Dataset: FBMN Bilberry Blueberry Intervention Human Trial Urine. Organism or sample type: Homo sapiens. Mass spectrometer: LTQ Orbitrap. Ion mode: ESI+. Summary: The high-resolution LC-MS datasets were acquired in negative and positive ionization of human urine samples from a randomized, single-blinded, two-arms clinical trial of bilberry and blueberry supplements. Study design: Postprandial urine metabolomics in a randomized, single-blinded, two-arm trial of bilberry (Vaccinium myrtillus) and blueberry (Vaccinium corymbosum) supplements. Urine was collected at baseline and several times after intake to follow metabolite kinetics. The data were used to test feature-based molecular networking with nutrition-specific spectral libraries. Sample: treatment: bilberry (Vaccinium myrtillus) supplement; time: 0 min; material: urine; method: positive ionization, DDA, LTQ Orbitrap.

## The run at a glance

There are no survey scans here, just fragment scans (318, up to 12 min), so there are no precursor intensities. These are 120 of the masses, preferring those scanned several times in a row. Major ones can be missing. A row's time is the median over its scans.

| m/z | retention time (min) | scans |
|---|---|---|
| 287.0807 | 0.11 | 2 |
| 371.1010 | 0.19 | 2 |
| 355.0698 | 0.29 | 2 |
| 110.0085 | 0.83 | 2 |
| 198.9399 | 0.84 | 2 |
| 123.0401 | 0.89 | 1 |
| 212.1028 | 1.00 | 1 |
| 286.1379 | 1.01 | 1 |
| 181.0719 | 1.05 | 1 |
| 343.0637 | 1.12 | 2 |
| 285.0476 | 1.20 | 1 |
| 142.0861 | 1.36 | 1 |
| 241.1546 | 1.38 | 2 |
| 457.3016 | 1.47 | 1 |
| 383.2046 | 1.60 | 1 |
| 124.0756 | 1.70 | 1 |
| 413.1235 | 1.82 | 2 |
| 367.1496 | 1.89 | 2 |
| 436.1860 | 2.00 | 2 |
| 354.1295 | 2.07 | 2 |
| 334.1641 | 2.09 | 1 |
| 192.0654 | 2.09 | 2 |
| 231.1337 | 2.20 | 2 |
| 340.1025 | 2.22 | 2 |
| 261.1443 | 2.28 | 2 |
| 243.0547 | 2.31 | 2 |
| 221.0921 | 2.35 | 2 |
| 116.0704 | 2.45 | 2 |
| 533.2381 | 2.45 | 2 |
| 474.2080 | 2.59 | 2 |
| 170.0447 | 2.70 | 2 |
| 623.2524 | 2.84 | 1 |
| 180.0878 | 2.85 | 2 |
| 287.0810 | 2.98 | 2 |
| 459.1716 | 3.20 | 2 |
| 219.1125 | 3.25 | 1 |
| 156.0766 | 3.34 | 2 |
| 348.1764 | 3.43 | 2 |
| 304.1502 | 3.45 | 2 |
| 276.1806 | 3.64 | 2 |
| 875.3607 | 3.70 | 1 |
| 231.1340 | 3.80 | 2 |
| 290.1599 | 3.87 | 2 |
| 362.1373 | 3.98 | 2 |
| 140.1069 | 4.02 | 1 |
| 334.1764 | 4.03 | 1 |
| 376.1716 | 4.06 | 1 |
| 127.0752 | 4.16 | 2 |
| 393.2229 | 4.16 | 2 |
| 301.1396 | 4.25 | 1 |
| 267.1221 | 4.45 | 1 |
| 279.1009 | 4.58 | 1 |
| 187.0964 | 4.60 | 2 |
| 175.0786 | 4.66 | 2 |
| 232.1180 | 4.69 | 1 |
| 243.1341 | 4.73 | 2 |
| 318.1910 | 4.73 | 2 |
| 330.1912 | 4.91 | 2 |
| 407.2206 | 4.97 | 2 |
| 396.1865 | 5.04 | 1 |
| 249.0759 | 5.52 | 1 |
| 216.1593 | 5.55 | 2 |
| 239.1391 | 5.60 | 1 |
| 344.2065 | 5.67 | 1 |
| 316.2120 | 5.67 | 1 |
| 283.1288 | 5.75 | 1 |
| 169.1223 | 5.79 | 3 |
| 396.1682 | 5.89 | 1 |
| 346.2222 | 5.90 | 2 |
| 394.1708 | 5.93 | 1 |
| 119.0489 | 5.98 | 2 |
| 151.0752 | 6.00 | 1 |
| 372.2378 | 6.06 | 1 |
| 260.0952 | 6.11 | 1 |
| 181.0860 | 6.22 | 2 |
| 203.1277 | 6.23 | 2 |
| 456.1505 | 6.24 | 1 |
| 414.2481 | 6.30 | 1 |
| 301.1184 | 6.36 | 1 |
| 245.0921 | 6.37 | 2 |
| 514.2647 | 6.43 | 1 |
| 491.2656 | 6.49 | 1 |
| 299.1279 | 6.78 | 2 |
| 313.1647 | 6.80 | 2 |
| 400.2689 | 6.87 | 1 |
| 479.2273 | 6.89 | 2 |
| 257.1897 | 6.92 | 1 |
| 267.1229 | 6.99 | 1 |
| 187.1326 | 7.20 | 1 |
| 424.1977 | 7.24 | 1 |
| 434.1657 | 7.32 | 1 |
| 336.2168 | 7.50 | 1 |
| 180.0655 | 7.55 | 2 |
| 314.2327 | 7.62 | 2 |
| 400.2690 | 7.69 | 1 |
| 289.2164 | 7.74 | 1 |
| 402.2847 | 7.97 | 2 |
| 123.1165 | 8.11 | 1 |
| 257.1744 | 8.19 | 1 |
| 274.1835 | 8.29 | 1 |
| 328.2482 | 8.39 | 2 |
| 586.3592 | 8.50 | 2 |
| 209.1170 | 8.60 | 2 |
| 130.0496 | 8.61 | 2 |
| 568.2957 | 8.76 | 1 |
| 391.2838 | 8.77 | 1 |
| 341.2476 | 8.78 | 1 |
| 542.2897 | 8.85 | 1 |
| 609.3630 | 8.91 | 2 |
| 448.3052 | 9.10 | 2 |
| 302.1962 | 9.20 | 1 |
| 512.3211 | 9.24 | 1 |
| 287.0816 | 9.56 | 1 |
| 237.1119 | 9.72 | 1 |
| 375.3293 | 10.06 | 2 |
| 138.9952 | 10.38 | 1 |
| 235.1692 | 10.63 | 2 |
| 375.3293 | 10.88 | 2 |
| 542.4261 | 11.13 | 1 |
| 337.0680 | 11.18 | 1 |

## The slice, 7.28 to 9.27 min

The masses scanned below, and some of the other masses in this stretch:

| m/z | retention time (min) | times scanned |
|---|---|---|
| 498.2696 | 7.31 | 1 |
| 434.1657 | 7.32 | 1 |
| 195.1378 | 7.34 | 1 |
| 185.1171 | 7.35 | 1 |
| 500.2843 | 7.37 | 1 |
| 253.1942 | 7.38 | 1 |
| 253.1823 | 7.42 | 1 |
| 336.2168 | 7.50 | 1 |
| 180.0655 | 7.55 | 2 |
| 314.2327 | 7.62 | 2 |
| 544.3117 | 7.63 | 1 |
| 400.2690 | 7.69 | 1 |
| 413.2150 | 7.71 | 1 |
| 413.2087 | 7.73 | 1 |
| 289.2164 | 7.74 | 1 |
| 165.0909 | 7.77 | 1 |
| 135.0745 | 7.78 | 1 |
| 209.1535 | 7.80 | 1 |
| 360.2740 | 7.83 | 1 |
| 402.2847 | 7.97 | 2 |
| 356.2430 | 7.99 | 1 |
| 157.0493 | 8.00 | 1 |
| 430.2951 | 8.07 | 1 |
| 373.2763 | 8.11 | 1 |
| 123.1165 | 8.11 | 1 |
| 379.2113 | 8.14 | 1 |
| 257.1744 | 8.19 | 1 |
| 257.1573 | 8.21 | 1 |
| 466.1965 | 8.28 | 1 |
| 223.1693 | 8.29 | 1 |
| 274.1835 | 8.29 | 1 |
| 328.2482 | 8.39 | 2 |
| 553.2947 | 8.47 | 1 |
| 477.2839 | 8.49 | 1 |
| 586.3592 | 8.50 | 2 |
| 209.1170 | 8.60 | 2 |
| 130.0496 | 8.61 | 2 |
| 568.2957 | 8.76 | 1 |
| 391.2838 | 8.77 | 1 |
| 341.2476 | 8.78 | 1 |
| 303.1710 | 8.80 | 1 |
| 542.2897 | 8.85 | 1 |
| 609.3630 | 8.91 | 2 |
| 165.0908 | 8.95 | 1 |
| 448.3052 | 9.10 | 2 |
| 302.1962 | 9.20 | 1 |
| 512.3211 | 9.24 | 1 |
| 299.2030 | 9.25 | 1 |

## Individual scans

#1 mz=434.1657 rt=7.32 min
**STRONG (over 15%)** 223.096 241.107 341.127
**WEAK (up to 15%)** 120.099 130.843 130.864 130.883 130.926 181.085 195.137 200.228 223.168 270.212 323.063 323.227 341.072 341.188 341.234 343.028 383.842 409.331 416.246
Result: Tentative composition C18H28NO11+.
Peak formulas, by exact mass: 181.085 = C10H13O3+; 195.137 = C12H19O2+; 223.096 = C12H15O4+; 223.168 = C14H23O2+; 241.107 = C12H17O5+ (C6H11NO6 lost)

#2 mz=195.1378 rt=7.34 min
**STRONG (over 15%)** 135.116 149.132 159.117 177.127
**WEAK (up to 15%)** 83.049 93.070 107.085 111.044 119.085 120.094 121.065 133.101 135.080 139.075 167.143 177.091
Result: The ion is C12H19O2+.
Peak formulas, by exact mass: 83.049 = C5H7O+ (C7H12O lost); 93.070 = C7H9+ (C5H10O2 lost); 107.085 = C8H11+ (C4H8O2 lost); 111.044 = C6H7O2+ (C6H12 lost); 119.085 = C9H11+ (C3H8O2 lost); 121.065 = C8H9O+ (C4H10O lost); 133.101 = C10H13+ (C2H6O2 lost); 135.080 = C9H11O+ (C3H8O lost); 135.116 = C10H15+ (C2H4O2 lost); 139.075 = C8H11O2+ (C4H8 lost); 149.132 = C11H17+ (CH2O2 lost); 159.117 = C12H15+ (2 H2O lost); 167.143 = C11H19O+ (CO lost); 177.127 = C12H17O+ (H2O lost)

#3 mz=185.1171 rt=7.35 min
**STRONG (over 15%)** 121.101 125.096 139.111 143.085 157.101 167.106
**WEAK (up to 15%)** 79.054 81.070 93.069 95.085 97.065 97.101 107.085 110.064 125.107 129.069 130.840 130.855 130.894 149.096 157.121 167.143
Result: Likely formula C10H16O3 ([M+H]+, ion C10H17O3+).
Peak formulas, by exact mass: 79.054 = C6H7+ (C4H10O3 lost); 81.070 = C6H9+ (C4H8O3 lost); 93.069 = C7H9+ (C3H8O3 lost); 95.085 = C7H11+ (C3H6O3 lost); 97.065 = C6H9O+ (C4H8O2 lost); 97.101 = C7H13+ (C3H4O3 lost); 107.085 = C8H11+ (C2H6O3 lost); 121.101 = C9H13+ (CH2O2 + H2O lost); 125.096 = C8H13O+ (C2H4O2 lost); 139.111 = C9H15O+ (CH2O2 lost); 149.096 = C10H13O+ (2 H2O lost); 157.121 = C9H17O2+ (CO lost); 167.106 = C10H15O2+ (H2O lost)

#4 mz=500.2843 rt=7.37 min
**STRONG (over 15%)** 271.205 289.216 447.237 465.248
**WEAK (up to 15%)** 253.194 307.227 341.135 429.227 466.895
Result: Likely formula C25H38O9 ([M+NH4]+, ion C25H42NO9+). Likely class: Steroids and steroid derivatives.
Structure candidates for C25H38O9 [M+NH4]+, most likely first: 11-beta-hydroxyandrosterone-3-glucuronide, CC12CC(O)C3C(CCC4CC(OC5OC(C(=O)O)C(O)C(O)C5O)CCC43C)C1CCC2=O: 0.29; CC12CC(O)C3C(CCC4CC(OC(=O)C(O)C(O)C(O)C(O)C=O)CCC43C)C1CCC2=O: 0.05; none of these: 0.66
Peak formulas, by exact mass: 253.194 = C19H25+; 271.205 = C19H27O+; 289.216 = C19H29O2+; 307.227 = C19H31O3+ (C6H11NO6 lost); 429.227 = C25H33O6+; 447.237 = C25H35O7+ (2 H2O + NH3 lost); 465.248 = C25H37O8+ (H2O + NH3 lost)

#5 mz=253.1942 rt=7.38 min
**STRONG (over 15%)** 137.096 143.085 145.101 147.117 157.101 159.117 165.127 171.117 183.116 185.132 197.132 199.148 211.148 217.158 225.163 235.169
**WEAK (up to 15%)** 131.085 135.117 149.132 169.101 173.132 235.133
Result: Tentative composition C19H25+. A better scan would help confirm this.
Peak formulas, by exact mass: 131.085 = C10H11+ (C9H14 lost); 135.117 = C10H15+ (C9H10 lost); 143.085 = C11H11+ (C8H14 lost); 145.101 = C11H13+ (C8H12 lost); 147.117 = C11H15+ (C8H10 lost); 149.132 = C11H17+ (C8H8 lost); 157.101 = C12H13+ (C7H12 lost); 159.117 = C12H15+ (C7H10 lost); 169.101 = C13H13+ (C6H12 lost); 171.117 = C13H15+ (C6H10 lost); 173.132 = C13H17+ (C6H8 lost); 183.116 = C14H15+ (C5H10 lost); 185.132 = C14H17+ (C5H8 lost); 197.132 = C15H17+ (C4H8 lost); 199.148 = C15H19+ (C4H6 lost); 211.148 = C16H19+ (C3H6 lost); 225.163 = C17H21+ (C2H4 lost)

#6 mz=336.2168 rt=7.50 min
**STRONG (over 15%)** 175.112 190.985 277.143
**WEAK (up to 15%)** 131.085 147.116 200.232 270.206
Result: The ion is C19H30NO4+.
Peak formulas, by exact mass: 131.085 = C10H11+; 147.116 = C11H15+ (C8H15NO4 lost); 175.112 = C12H15O+ (C7H15NO3 lost); 270.206 = C15H28NO3+ (C4H2O lost); 277.143 = C16H21O4+ (C3H9N lost)

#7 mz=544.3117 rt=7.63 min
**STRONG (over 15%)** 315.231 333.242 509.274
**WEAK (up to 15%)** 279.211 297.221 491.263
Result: Likely formula C27H42O10 ([M+NH4]+, ion C27H46NO10+).
Peak formulas, by exact mass: 279.211 = C21H27+; 297.221 = C21H29O+; 315.231 = C21H31O2+; 333.242 = C21H33O3+; 491.263 = C27H39O8+ (2 H2O + NH3 lost); 509.274 = C27H41O9+ (H2O + NH3 lost)

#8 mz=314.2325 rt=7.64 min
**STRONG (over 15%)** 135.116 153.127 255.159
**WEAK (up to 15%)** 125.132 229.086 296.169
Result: The ion is C17H32NO4+.
Peak formulas, by exact mass: 125.132 = C9H17+ (C8H15NO4 lost); 135.116 = C10H15+ (C7H17NO4 lost); 153.127 = C10H17O+ (C7H15NO3 lost); 255.159 = C14H23O4+ (C3H9N lost)

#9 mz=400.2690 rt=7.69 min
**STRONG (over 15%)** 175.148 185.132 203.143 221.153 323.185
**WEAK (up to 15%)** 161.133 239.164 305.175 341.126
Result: The ion is C21H38NO6+.
Peak formulas, by exact mass: 161.133 = C12H17+; 175.148 = C13H19+; 185.132 = C14H17+; 203.143 = C14H19O+; 221.153 = C14H21O2+ (C7H17NO4 lost); 239.164 = C14H23O3+ (C7H15NO3 lost); 305.175 = C18H25O4+; 323.185 = C18H27O5+

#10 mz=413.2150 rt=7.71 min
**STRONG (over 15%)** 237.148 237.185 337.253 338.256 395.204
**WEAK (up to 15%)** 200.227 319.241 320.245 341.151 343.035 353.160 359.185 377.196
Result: Precursor loses H2O to 395.204. Formula candidates: C21H33O8+ 0.57. Top candidate: [M+H]+ of C21H32O8. Under C21H33O8+: assigned product ions: 377.196 C21H29O6+, 359.185 C21H27O5+, 237.185 C15H25O2+, 237.148 C14H21O3+.

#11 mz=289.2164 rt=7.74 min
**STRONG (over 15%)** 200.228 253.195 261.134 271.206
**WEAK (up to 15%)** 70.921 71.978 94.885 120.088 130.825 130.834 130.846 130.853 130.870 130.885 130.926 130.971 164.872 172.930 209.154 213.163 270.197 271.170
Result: Likely formula C19H28O2 ([M+H]+, ion C19H29O2+). Likely class: Steroids and steroid derivatives.
Structure candidates for C19H28O2 [M+H]+, most likely first: Dehydroepiandrosterone, CC12CCC3C(CC=C4CC(O)CCC43C)C1CCC2=O: 0.32; CC12CCC3C(=CCC4CC(O)CCC43C)C1CCC2=O: 0.04; Trestolone, CC1CC2=CC(=O)CCC2C2CCC3(C)C(O)CCC3C12: 0.04; androstanedione, CC12CCC3C(CCC4CC(=O)CCC43C)C1CCC2=O: 0.03; none of these: 0.57
Peak formulas, by exact mass: 209.154 = C13H21O2+ (C6H8 lost); 213.163 = C16H21+ (C3H8O2 lost); 253.195 = C19H25+ (2 H2O lost); 270.197 = C19H26O+•; 271.206 = C19H27O+ (H2O lost)

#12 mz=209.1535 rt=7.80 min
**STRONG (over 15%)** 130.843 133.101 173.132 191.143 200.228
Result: Likely formula C13H20O2 ([M+H]+, ion C13H21O2+).
Peak formulas, by exact mass: 133.101 = C10H13+ (C3H8O2 lost); 173.132 = C13H17+ (2 H2O lost); 191.143 = C13H19O+ (H2O lost)

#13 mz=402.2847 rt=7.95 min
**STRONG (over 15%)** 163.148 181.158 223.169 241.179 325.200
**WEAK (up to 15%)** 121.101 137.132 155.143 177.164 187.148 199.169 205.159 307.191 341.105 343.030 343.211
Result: The ion is C21H40NO6+. Likely class: Fatty Acyls.
Peak formulas, by exact mass: 121.101 = C9H13+; 137.132 = C10H17+; 155.143 = C10H19O+; 163.148 = C12H19+; 177.164 = C13H21+; 181.158 = C12H21O+; 187.148 = C14H19+; 199.169 = C12H23O2+; 205.159 = C14H21O+; 223.169 = C14H23O2+ (C7H17NO4 lost); 241.179 = C14H25O3+ (C7H15NO3 lost); 325.200 = C18H29O5+; 343.211 = C18H31O6+ (C3H9N lost)

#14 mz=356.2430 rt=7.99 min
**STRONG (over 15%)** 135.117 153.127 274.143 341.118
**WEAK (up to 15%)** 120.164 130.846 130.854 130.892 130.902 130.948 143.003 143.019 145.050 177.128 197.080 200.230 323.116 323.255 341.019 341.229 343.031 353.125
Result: The ion is C19H34NO5+.
Peak formulas, by exact mass: 135.117 = C10H15+; 145.050 = C6H9O4+; 153.127 = C10H17O+; 197.080 = C10H13O4+ (C9H21NO lost)

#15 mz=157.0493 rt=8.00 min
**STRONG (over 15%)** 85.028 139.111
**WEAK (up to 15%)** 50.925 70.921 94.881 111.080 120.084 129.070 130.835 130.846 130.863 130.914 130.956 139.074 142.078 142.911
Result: Likely formula C7H8O4 ([M+H]+, ion C7H9O4+).
Peak formulas, by exact mass: 85.028 = C4H5O2+ (C3H4O2 lost)

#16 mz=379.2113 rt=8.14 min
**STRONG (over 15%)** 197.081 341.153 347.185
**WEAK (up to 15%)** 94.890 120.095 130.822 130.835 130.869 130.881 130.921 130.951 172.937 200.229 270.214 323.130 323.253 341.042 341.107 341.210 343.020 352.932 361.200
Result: Tentatively CCCCCCCCCC(=CC1=C(C)C(=O)C(OC)=C(OC)C1=O)C(=O)O (C21H30O6, [M+H]+).
Structure candidates for C21H30O6 [M+H]+, most likely first: CCCCCCCCCC(=CC1=C(C)C(=O)C(OC)=C(OC)C1=O)C(=O)O: 0.56; none of these: 0.44
Peak formulas, by exact mass: 197.081 = C10H13O4+ (C11H18O2 lost); 347.185 = C20H27O5+ (CH4O lost); 361.200 = C21H29O5+ (H2O lost)

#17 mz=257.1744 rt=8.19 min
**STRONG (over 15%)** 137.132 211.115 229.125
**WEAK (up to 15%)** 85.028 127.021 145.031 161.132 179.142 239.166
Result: Tentative composition C14H25O4+. Much of the strong signal is not assigned to this ion.

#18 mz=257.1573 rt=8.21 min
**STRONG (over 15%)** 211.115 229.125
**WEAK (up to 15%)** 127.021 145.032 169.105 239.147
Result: Precursor loses C2H4 to 229.125, C2H6O to 211.115. Formula candidates: C14H25O2S+ 0.67. Under C14H25O2S+: peaks explained: 229.125 C12H21O2S+, 211.115 C12H19OS+, 169.105 C10H17S+, 145.032 C6H9O2S+, 127.021 C6H7OS+.

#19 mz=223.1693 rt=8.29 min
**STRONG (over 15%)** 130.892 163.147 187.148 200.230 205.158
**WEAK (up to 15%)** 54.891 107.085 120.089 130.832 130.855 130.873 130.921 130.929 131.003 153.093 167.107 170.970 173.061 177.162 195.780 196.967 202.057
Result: The ion is C14H23O2+.
Structure candidates for C14H22O2 [M+H]+, most likely first: C=C1CC2(CC(C)CCC2C(C)C)OC1=O: 0.06; 2,6,6-trimethyl-8-oxatricyclo[5.4.1.01,5]dodecan-9-one, CC1CCC2C(C)(C)C3CC12CCC(=O)O3: 0.06; none of these: 0.88
Peak formulas, by exact mass: 107.085 = C8H11+ (C6H12O2 lost); 163.147 = C12H19+ (C2H4O2 lost); 167.107 = C10H15O2+ (C4H8 lost); 187.148 = C14H19+ (2 H2O lost); 205.158 = C14H21O+ (H2O lost)

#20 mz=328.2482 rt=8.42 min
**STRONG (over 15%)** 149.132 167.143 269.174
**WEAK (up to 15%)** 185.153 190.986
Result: The ion is C18H34NO4+.
Peak formulas, by exact mass: 149.132 = C11H17+ (C7H17NO4 lost); 167.143 = C11H19O+ (C7H15NO3 lost); 185.153 = C11H21O2+ (C7H13NO2 lost); 269.174 = C15H25O4+ (C3H9N lost)

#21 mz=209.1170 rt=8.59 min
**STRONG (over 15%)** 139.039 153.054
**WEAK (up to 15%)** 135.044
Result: The ion is C12H17O3+.
Peak formulas, by exact mass: 135.044 = C8H7O2+ (C4H10O lost); 139.039 = C7H7O3+ (C5H10 lost); 153.054 = C8H9O3+ (C4H8 lost)

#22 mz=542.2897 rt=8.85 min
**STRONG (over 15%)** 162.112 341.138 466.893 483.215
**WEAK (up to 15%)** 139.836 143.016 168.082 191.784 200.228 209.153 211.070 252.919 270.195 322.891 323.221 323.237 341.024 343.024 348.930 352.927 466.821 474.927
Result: Precursor loses C3H9N to 483.215.

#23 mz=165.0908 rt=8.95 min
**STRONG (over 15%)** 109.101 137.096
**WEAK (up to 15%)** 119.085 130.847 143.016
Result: The ion is C10H13O2+.
Structure candidates for C10H12O2 [M+H]+, most likely first: Duroquinone, CC1=C(C)C(=O)C(C)=C(C)C1=O: 0.07; Thymoquinone, CC1=CC(=O)C(C(C)C)=CC1=O: 0.04; none of these: 0.89
Peak formulas, by exact mass: 109.101 = C8H13+ (C2O2 lost); 119.085 = C9H11+ (CH2O2 lost); 137.096 = C9H13O+ (CO lost)

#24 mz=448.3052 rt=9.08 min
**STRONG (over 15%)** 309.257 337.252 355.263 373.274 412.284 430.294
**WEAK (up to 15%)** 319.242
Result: The ion is C26H42NO5+. Likely class: Steroids and steroid derivatives.
Peak formulas, by exact mass: 309.257 = C23H33+ (C3H9NO5 lost); 319.242 = C24H31+; 337.252 = C24H33O+; 355.263 = C24H35O2+ (C2H7NO3 lost); 373.274 = C24H37O3+ (C2H5NO2 lost); 412.284 = C26H38NO3+ (2 H2O lost); 430.294 = C26H40NO4+ (H2O lost)

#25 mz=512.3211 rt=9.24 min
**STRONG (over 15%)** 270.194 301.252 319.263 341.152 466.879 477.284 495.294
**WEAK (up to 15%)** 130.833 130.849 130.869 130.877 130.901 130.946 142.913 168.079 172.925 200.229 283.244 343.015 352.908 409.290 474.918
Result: Tentative composition C27H46NO8+.
Peak formulas, by exact mass: 301.252 = C21H33O+; 319.263 = C21H35O2+ (C6H11NO6 lost); 477.284 = C27H41O7+ (H2O + NH3 lost); 495.294 = C27H43O8+ (NH3 lost)

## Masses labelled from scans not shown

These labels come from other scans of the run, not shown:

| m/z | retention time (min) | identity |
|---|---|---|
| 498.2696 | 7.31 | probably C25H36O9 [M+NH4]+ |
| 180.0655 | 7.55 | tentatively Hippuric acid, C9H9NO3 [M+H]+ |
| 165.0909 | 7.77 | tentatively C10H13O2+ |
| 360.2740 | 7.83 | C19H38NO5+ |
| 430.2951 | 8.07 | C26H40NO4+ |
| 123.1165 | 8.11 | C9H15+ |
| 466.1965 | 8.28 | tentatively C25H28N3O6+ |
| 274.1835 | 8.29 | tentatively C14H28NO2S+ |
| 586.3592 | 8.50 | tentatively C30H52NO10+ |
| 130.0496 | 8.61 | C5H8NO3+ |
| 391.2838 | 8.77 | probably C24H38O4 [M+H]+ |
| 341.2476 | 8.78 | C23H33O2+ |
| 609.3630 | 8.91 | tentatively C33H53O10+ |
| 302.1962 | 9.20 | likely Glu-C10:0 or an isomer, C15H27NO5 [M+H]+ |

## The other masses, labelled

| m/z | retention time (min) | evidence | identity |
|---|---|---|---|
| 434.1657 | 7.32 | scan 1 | tentatively C18H28NO11+ |
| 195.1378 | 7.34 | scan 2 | C12H19O2+ |
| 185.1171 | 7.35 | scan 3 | probably C10H16O3 [M+H]+ |
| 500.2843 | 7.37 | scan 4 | probably C25H38O9 [M+NH4]+ |
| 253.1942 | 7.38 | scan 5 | tentatively C19H25+ |
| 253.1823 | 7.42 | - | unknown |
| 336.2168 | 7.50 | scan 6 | C19H30NO4+ |
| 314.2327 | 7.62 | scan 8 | C17H32NO4+ |
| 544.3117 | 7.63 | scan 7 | probably C27H42O10 [M+NH4]+ |
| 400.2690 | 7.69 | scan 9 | C21H38NO6+ |
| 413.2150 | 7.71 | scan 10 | unknown |
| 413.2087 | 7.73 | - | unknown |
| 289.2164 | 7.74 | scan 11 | probably C19H28O2 [M+H]+ |
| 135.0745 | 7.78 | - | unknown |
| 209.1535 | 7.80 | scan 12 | probably C13H20O2 [M+H]+ |
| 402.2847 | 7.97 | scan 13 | C21H40NO6+ |
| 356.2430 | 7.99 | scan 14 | C19H34NO5+ |
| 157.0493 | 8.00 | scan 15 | probably C7H8O4 [M+H]+ |
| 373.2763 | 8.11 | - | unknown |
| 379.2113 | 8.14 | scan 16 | tentatively CCCCCCCCCC(=CC1=C(C)C(=O)C(OC)=C(OC)C1=O)C(=O)O, C21H30O6 [M+H]+ |
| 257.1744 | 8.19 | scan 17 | tentatively C14H25O4+ (the spectrum may be mixed) |
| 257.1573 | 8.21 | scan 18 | unknown |
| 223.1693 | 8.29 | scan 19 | C14H23O2+ |
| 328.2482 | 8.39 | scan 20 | C18H34NO4+ |
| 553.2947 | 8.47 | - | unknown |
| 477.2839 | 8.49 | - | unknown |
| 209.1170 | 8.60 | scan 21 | C12H17O3+ |
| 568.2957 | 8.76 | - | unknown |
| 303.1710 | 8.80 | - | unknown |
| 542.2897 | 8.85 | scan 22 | unknown |
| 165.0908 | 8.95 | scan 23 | C10H13O2+ |
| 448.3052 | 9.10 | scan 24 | C26H42NO5+ |
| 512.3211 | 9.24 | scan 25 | tentatively C27H46NO8+ |
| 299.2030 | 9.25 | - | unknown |